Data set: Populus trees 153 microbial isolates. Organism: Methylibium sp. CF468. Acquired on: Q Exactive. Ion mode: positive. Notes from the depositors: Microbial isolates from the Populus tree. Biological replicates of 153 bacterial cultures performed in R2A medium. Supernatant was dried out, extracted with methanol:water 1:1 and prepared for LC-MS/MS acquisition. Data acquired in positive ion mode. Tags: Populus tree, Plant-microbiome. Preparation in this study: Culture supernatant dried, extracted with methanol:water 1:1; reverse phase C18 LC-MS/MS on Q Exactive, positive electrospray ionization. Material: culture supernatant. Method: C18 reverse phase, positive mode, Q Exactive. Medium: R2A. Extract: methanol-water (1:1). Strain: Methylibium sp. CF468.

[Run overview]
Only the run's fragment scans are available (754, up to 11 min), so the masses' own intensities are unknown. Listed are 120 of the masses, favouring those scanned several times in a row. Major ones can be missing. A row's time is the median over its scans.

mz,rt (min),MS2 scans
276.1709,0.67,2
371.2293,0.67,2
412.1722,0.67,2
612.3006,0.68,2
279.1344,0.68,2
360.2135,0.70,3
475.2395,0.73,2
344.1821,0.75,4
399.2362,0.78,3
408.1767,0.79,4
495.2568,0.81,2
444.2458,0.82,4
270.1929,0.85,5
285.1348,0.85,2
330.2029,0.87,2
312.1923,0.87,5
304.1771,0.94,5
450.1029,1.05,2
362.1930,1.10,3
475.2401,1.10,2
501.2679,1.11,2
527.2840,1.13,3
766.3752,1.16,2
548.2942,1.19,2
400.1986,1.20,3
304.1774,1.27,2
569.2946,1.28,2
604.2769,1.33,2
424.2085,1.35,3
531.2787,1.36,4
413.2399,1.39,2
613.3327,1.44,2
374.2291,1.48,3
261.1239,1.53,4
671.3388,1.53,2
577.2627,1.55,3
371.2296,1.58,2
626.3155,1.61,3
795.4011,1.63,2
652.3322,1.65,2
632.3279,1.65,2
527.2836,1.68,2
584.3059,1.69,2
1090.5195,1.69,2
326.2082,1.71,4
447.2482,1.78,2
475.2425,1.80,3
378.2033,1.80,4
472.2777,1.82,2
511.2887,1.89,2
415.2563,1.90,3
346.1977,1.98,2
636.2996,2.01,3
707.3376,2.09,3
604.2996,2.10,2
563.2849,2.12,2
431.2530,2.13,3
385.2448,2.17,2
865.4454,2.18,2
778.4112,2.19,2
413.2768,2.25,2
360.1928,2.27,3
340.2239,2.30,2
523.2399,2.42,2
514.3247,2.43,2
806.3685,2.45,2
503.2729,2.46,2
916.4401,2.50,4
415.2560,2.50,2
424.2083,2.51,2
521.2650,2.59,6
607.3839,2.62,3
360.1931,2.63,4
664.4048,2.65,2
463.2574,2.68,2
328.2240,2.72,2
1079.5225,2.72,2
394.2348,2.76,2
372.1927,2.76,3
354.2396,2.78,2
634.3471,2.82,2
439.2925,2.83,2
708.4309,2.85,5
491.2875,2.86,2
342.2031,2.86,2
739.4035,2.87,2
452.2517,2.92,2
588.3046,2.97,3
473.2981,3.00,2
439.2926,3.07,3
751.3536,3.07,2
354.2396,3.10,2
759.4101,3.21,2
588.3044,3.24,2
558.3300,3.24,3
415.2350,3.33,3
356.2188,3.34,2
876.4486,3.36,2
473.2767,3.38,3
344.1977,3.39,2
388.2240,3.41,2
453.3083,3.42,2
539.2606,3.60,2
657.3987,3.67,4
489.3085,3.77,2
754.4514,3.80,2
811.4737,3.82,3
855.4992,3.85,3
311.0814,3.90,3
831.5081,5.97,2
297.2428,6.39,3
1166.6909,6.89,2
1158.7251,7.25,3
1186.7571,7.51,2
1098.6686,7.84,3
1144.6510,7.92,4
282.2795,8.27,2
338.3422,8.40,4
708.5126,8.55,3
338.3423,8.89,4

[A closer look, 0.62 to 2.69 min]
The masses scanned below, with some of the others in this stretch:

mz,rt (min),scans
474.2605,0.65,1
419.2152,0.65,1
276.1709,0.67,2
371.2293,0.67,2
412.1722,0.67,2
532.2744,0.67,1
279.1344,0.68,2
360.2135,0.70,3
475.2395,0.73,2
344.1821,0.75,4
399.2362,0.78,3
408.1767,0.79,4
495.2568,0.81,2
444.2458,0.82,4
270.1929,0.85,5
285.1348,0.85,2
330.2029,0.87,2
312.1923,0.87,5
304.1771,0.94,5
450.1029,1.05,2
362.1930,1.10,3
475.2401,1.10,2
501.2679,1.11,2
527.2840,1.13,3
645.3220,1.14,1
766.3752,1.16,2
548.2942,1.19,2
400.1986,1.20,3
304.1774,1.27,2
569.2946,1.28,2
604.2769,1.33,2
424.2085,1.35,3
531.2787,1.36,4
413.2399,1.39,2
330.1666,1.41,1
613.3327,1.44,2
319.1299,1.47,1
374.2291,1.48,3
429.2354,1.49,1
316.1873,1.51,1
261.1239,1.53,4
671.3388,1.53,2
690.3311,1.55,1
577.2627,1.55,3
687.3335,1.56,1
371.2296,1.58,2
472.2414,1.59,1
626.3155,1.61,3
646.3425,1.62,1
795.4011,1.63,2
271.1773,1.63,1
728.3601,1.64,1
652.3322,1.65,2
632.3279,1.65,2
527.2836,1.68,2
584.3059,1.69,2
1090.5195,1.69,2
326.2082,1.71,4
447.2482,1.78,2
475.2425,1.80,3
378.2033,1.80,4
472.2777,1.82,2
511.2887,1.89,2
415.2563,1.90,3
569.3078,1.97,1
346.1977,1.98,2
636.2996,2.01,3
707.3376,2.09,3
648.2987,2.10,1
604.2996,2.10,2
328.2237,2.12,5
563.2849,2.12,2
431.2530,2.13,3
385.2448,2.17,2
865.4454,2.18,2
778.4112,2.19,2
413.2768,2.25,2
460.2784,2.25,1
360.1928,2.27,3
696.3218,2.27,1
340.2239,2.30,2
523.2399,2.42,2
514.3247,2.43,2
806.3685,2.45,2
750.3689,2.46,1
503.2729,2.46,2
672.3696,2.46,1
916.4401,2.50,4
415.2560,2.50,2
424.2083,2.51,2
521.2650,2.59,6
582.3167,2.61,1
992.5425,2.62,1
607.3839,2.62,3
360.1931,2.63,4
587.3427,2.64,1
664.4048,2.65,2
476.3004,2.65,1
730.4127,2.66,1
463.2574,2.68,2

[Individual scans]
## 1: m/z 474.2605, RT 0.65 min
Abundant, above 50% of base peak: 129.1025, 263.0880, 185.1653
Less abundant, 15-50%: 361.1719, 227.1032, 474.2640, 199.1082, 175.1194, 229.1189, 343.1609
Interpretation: Formula: undetermined. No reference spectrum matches.

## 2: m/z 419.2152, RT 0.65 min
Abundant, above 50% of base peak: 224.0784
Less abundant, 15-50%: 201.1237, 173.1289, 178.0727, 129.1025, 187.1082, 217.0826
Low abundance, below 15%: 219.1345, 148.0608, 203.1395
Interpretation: Small ions: 173.1289 C8H17N2O2+, 148.0608 C5H10NO4+. Ranked ion formulas (unconfirmed): C18H27N8O4+ 0.09. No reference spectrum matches.

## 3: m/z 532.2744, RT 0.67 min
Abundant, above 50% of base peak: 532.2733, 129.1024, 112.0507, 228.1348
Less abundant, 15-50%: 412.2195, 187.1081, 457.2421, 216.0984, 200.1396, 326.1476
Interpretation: Formula only (level 4): C21H37N7O9, [M+H]+.

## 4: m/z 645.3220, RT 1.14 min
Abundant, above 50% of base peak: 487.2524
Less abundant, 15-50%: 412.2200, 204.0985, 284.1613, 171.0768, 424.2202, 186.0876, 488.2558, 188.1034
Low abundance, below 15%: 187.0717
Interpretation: Ion C26H45N8O11+, likely [M+H]+ of C26H44N8O11; structure open. Confidence 0.96.

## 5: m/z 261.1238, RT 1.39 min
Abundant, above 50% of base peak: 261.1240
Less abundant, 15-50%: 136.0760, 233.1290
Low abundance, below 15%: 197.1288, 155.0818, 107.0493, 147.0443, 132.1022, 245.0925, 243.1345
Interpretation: Precursor loses CO to 233.1290. [M+H]+ of C14H16N2O3; probably cyclo(tyrosyl-prolyl), O=C1NC(Cc2ccc(O)cc2)C(=O)N2CCCC12 or a near isomer. Confidence 0.87.
Possible structures for C14H16N2O3 [M+H]+ (probability):
  cyclo(tyrosyl-prolyl), O=C1NC(Cc2ccc(O)cc2)C(=O)N2CCCC12 0.41
  not listed 0.59

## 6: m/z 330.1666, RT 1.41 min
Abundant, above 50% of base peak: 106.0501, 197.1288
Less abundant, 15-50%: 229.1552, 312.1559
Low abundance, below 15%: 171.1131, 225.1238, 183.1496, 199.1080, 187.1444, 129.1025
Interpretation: Precursor loses H2O to 312.1559. Ion C14H24N3O6+, likely [M+H]+ of C14H23N3O6; structure open. Confidence 0.87.

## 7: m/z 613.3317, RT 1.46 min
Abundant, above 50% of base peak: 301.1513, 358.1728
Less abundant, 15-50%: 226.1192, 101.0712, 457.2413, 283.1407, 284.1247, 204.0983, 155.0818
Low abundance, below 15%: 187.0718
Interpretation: Ion C26H45N8O9+, likely [M+H]+ of C26H44N8O9; structure open. Confidence 0.82.

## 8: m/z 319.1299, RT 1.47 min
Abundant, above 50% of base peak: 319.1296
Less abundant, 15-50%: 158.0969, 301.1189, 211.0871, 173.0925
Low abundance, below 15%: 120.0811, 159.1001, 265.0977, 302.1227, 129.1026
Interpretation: Precursor loses H2O to 301.1189, 3 H2O to 265.0977. Best ion formula, uncertain: C16H19N2O5+. Confidence 0.65.

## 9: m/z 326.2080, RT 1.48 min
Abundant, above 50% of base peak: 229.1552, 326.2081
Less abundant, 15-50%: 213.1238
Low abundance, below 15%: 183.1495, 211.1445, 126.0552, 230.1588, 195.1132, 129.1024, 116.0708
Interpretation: Ion C16H28N3O4+, likely [M+H]+ of C16H27N3O4; structure open. Confidence 0.97.
Possible structures for C16H27N3O4 [M+H]+ (probability):
  Pro-Ile-Pro, CCC(C)C(NC(=O)C1CCCN1)C(=O)N1CCCC1C(=O)O 0.20
  Pro-Pro-Ile, CCC(C)C(NC(=O)C1CCCN1C(=O)C1CCCN1)C(=O)O 0.11
  Pro-Leu-Pro, CC(C)CC(NC(=O)C1CCCN1)C(=O)N1CCCC1C(=O)O 0.08
  Pro-Pro-Leu, CC(C)CC(NC(=O)C1CCCN1C(=O)C1CCCN1)C(=O)O 0.05
  not listed 0.56

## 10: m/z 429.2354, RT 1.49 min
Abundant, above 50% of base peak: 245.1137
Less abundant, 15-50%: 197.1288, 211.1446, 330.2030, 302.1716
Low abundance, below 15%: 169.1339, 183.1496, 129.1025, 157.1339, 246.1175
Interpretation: Ion C19H33N4O7+, likely [M+H]+ of C19H32N4O7; structure open. Confidence 0.90.

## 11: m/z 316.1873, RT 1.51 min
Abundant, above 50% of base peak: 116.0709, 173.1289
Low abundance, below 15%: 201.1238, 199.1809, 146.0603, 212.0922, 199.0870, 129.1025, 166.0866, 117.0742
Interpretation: [M+H]+ of C14H25N3O5; a weak lead is Leu-Ser-Pro, CC(C)CC(N)C(=O)NC(CO)C(=O)N1CCCC1C(=O)O or something close to it. Confidence 0.51.

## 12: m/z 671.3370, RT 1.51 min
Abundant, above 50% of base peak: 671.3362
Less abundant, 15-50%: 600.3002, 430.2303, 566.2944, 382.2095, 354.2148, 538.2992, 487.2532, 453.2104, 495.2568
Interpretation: Formula: undetermined. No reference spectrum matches.

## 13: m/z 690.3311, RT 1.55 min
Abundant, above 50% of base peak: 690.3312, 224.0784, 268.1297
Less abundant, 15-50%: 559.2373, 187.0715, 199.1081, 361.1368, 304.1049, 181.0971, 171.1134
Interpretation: Best ion formula, uncertain: C28H48N7O13+. This scan alone may not settle the call. Confidence 0.74.

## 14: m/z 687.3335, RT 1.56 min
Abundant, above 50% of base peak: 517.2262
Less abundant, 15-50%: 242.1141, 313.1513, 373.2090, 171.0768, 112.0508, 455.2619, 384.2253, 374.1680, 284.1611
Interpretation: Ion C28H47N8O12+, likely [M+H]+ of C28H46N8O12; structure open. Confidence 0.71.

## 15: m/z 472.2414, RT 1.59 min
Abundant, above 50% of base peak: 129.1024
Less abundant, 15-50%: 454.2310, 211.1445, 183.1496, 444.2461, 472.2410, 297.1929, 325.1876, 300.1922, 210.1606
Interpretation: Precursor loses H2O to 454.2310, CO to 444.2461. Best ion formula, uncertain: C20H34N5O8+. This scan alone may not settle the call. Confidence 0.69.

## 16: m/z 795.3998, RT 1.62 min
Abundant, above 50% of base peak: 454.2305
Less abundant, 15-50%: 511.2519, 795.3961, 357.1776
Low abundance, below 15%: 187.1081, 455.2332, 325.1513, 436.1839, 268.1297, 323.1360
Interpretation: Formula: undetermined. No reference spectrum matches.

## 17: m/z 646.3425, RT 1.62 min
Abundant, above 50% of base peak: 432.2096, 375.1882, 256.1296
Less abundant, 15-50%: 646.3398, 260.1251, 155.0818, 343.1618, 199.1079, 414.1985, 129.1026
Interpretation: Ion C27H48N7O11+, likely [M+H]+ of C27H47N7O11; structure open. Confidence 0.72.

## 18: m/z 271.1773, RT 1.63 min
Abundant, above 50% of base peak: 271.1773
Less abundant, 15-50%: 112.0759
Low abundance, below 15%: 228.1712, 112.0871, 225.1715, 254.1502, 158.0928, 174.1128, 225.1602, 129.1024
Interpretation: Precursor loses NH3 to 254.1502, HNCO to 228.1712, CH2O2 to 225.1715. Best ion formula, uncertain: C12H23N4O3+. Confidence 0.59.

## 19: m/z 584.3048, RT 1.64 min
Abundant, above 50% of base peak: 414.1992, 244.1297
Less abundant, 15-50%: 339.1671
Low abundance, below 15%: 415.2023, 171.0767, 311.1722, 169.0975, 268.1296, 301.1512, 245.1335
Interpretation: Best ion formula, uncertain: C25H42N7O9+. Confidence 0.64.

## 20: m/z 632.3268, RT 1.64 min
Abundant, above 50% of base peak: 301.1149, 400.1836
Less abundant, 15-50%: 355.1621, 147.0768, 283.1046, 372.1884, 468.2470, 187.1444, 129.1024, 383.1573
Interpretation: Ion C26H46N7O11+, likely [M+H]+ of C26H45N7O11; structure open. Confidence 0.88.

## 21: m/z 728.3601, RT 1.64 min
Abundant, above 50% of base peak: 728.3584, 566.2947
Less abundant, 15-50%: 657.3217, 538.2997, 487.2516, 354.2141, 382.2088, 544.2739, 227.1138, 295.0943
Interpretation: Formula: undetermined. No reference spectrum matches.

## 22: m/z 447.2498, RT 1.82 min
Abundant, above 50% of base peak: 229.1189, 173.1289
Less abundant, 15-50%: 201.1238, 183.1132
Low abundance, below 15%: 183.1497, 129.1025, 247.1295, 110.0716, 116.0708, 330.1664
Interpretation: Small ions: 173.1289 C8H17N2O2+, 116.0708 C5H10NO2+, 110.0716 C5H8N3+. Formula: undetermined. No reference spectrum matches.

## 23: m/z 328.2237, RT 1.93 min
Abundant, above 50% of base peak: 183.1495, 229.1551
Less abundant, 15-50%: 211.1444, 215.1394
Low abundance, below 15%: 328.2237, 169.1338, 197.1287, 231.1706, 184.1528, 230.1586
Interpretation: Ion C16H30N3O4+, likely [M+H]+ of C16H29N3O4; structure open. Confidence 0.98.
Possible structures for C16H29N3O4 [M+H]+ (probability):
  Diprotin B, CC(C)CC(NC(=O)C1CCCN1C(=O)C(N)C(C)C)C(=O)O 0.19
  CCC(C)C(NC(=O)C1CCCN1C(=O)C(N)C(C)C)C(=O)O 0.09
  not listed 0.72

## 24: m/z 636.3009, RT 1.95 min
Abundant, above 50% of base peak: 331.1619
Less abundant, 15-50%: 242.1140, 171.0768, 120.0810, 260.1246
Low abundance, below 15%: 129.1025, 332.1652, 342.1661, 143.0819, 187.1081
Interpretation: Ion C28H42N7O10+, likely [M+H]+ of C28H41N7O10; structure open. This scan alone may not settle the call. Confidence 0.76.

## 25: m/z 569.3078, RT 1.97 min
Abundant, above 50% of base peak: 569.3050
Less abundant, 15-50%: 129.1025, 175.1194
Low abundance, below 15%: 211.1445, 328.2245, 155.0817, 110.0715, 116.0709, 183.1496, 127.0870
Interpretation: Small ions: 155.0817 C7H11N2O2+, 127.0870 C6H11N2O+, 116.0709 C5H10NO2+, 110.0715 C5H8N3+. Possible markers: 110.0715 (histidine immonium). Formula: undetermined. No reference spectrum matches.

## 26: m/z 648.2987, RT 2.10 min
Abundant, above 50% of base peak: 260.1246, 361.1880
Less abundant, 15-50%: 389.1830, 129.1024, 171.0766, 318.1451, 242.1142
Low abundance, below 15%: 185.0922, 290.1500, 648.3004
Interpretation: Ion C29H42N7O10+, likely [M+H]+ of C29H41N7O10; structure open. Confidence 0.92. Class: Polypeptides.

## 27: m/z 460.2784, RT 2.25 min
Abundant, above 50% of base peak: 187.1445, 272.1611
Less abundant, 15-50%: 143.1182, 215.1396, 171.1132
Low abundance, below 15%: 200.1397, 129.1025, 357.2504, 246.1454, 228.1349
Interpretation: Ion C20H38N5O7+, likely [M+H]+ of C20H37N5O7; structure open. Confidence 0.98.

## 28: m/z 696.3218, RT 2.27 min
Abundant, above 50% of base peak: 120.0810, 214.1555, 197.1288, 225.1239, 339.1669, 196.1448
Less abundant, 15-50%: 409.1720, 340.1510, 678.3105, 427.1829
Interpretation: Ion C30H46N7O12+, likely [M+H]+ of C30H45N7O12; structure open. Confidence 0.96.

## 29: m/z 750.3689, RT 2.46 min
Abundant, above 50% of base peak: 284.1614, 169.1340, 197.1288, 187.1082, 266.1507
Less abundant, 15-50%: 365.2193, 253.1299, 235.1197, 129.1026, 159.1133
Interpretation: Small ions: 169.1340 C9H17N2O+, 159.1133 C7H15N2O2+. Formula: undetermined. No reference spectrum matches.

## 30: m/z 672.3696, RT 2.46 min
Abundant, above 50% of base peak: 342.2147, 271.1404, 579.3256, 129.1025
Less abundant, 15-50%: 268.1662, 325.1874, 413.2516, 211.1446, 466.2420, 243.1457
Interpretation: Best ion formula, uncertain: C28H50N9O10+. Confidence 0.75.

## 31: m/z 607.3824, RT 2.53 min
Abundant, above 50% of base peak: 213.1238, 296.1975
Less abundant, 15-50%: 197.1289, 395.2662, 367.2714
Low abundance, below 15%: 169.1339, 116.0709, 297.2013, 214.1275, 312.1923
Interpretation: [M+H]+ of C30H50N6O7; a weak lead is CC(C)C(NC(=O)C1CCCN1)C(=O)NC(C(=O)NC(C(=O)N1CCCC1C(=O)N1CCCC1C(=O)O)C(C)C)C(C)C or something close to it. Confidence 0.65.

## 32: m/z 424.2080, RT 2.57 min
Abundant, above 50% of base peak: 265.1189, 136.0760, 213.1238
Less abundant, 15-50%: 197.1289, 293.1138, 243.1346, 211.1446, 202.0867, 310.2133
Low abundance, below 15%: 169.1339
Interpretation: [M+H]+ of C20H29N3O7; a weak lead is Tyr-Leu-Glu, CC(C)CC(NC(=O)C(N)Cc1ccc(O)cc1)C(=O)NC(CCC(=O)O)C(=O)O or something close to it. Confidence 0.51.

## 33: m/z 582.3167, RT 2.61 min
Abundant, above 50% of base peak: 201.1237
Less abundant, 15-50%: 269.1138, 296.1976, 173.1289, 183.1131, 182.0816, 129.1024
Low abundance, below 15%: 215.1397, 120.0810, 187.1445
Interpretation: Small ions: 173.1289 C8H17N2O2+. Formula: undetermined. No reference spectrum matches.

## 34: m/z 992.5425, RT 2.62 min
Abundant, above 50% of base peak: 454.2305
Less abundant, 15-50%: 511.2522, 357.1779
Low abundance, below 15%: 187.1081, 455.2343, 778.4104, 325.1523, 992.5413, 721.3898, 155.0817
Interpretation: Small ions: 155.0817 C7H11N2O2+. Formula: undetermined. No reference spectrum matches.

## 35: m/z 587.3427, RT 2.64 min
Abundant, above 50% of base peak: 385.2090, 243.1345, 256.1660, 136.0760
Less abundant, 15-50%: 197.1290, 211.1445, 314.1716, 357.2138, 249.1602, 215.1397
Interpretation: [M+H]+ of C26H46N6O9; a weak lead is desmethylenylnocardamine, O=C1CCC(=O)N(O)CCCCCNC(=O)CCC(=O)N(O)CCCCNC(=O)CCC(=O)N(O)CCCCCN1 or something close to it. This scan alone may not settle the call. Confidence 0.50.
Possible structures for C26H46N6O9 [M+H]+ (probability):
  desmethylenylnocardamine, O=C1CCC(=O)N(O)CCCCCNC(=O)CCC(=O)N(O)CCCCNC(=O)CCC(=O)N(O)CCCCCN1 0.45
  not listed 0.55

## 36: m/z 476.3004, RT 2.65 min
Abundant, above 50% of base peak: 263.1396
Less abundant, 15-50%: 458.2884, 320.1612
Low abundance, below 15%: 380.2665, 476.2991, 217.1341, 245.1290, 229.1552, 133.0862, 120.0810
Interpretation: Small ions: 133.0862 C6H13O3+. Formula: undetermined. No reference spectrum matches.

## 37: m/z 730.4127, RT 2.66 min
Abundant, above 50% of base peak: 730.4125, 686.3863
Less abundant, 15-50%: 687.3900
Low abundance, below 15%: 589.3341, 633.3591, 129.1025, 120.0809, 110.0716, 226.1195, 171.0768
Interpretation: [M+Na]+ of C34H57N7O9; probably CC(C)C(NC(=O)C(NC(=O)C1CCCN1C(=O)C(N)C(C)O)C(C)C)C(=O)NC(C(=O)N1CCCC1C(=O)N1CCCC1C(=O)O)C(C)C or a near isomer. Confidence 0.75. Class: Polypeptides. This ion alone may not settle the call.

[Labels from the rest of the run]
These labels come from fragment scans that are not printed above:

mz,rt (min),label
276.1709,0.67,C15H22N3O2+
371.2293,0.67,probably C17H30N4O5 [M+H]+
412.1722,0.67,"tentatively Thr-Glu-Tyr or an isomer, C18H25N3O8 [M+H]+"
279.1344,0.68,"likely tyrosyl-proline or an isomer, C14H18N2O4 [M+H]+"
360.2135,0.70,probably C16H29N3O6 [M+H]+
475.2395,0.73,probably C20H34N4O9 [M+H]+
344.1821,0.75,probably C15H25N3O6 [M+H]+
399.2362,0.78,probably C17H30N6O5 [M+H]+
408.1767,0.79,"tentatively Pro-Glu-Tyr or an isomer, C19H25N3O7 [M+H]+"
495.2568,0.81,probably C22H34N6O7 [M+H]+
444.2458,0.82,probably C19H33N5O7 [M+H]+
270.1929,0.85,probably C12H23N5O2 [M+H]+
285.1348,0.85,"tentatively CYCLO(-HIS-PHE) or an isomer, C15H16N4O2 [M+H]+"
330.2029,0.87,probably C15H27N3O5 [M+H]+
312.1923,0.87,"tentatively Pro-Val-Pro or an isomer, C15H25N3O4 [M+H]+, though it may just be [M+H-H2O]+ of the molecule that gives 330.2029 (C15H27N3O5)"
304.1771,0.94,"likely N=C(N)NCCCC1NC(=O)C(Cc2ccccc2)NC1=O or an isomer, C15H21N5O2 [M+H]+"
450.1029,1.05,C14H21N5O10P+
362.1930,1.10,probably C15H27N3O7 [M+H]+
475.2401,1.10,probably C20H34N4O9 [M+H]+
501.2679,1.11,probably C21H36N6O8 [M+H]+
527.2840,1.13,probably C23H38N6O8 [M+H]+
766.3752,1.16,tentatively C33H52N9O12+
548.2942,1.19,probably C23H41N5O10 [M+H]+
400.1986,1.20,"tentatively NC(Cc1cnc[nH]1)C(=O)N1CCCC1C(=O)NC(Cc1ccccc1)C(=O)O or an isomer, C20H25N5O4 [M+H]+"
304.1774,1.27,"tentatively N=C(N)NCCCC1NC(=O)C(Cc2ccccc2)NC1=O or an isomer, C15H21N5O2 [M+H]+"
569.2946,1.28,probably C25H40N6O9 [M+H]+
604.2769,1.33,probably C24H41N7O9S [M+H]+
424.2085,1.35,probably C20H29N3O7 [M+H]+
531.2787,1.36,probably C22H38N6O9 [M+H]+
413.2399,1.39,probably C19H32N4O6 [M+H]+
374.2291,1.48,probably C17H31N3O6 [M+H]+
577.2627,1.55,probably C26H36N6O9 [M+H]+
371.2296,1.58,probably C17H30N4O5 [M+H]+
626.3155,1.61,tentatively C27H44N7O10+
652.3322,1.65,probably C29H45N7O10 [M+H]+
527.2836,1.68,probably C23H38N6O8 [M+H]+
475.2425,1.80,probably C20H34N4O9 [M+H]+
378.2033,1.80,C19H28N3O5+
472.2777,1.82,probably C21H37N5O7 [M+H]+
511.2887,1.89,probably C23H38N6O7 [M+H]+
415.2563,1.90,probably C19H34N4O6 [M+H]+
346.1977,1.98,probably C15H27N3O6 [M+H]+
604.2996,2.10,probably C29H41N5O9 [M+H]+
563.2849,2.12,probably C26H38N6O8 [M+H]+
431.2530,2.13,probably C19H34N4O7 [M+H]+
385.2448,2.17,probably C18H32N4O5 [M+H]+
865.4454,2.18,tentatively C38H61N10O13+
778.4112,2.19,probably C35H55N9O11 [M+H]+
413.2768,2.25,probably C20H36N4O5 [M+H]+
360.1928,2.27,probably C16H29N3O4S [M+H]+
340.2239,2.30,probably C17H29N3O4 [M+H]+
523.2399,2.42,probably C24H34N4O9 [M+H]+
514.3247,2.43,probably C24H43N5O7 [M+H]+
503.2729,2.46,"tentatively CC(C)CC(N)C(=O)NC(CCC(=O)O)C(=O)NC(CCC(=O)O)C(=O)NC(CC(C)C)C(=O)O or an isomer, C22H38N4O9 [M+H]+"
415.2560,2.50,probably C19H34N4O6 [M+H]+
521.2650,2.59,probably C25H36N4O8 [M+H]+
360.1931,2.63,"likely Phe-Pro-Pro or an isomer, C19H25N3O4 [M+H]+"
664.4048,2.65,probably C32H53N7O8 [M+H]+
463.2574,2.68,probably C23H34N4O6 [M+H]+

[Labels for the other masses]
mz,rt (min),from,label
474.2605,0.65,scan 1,no label
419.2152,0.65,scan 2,no label
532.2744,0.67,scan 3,probably C21H37N7O9 [M+H]+
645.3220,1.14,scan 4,probably C26H44N8O11 [M+H]+
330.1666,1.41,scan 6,probably C14H23N3O6 [M+H]+
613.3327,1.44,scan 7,probably C26H44N8O9 [M+H]+
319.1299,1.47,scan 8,tentatively C16H19N2O5+
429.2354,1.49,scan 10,probably C19H32N4O7 [M+H]+
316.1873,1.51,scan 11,"tentatively Leu-Ser-Pro or an isomer, C14H25N3O5 [M+H]+"
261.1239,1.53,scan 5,"likely cyclo(tyrosyl-prolyl) or an isomer, C14H16N2O3 [M+H]+"
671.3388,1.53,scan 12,no label
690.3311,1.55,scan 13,tentatively C28H48N7O13+
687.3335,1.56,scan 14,probably C28H46N8O12 [M+H]+
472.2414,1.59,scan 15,tentatively C20H34N5O8+
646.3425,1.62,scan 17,probably C27H47N7O11 [M+H]+
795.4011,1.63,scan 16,no label
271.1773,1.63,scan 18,tentatively C12H23N4O3+
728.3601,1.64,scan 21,no label
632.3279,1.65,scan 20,probably C26H45N7O11 [M+H]+
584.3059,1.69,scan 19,tentatively C25H42N7O9+
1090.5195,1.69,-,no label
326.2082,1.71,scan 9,probably C16H27N3O4 [M+H]+
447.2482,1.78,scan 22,no label
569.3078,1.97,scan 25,no label
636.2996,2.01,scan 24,probably C28H41N7O10 [M+H]+
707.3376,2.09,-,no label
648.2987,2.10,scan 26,probably C29H41N7O10 [M+H]+
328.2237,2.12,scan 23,probably C16H29N3O4 [M+H]+
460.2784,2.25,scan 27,probably C20H37N5O7 [M+H]+
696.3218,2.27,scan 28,probably C30H45N7O12 [M+H]+
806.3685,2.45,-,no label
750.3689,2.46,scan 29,no label
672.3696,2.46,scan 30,tentatively C28H50N9O10+
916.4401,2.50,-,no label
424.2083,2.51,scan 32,"tentatively Tyr-Leu-Glu or an isomer, C20H29N3O7 [M+H]+"
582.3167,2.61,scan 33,no label
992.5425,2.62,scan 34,no label
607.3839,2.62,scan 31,"tentatively CC(C)C(NC(=O)C1CCCN1)C(=O)NC(C(=O)NC(C(=O)N1CCCC1C(=O)N1CCCC1C(=O)O)C(C)C)C(C)C or an isomer, C30H50N6O7 [M+H]+"
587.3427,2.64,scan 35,"tentatively desmethylenylnocardamine or an isomer, C26H46N6O9 [M+H]+"
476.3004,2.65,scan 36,no label
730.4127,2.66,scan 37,"likely CC(C)C(NC(=O)C(NC(=O)C1CCCN1C(=O)C(N)C(C)O)C(C)C)C(=O)NC(C(=O)N1CCCC1C(=O)N1CCCC1C(=O)O)C(C)C or an isomer, C34H57N7O9 [M+Na]+"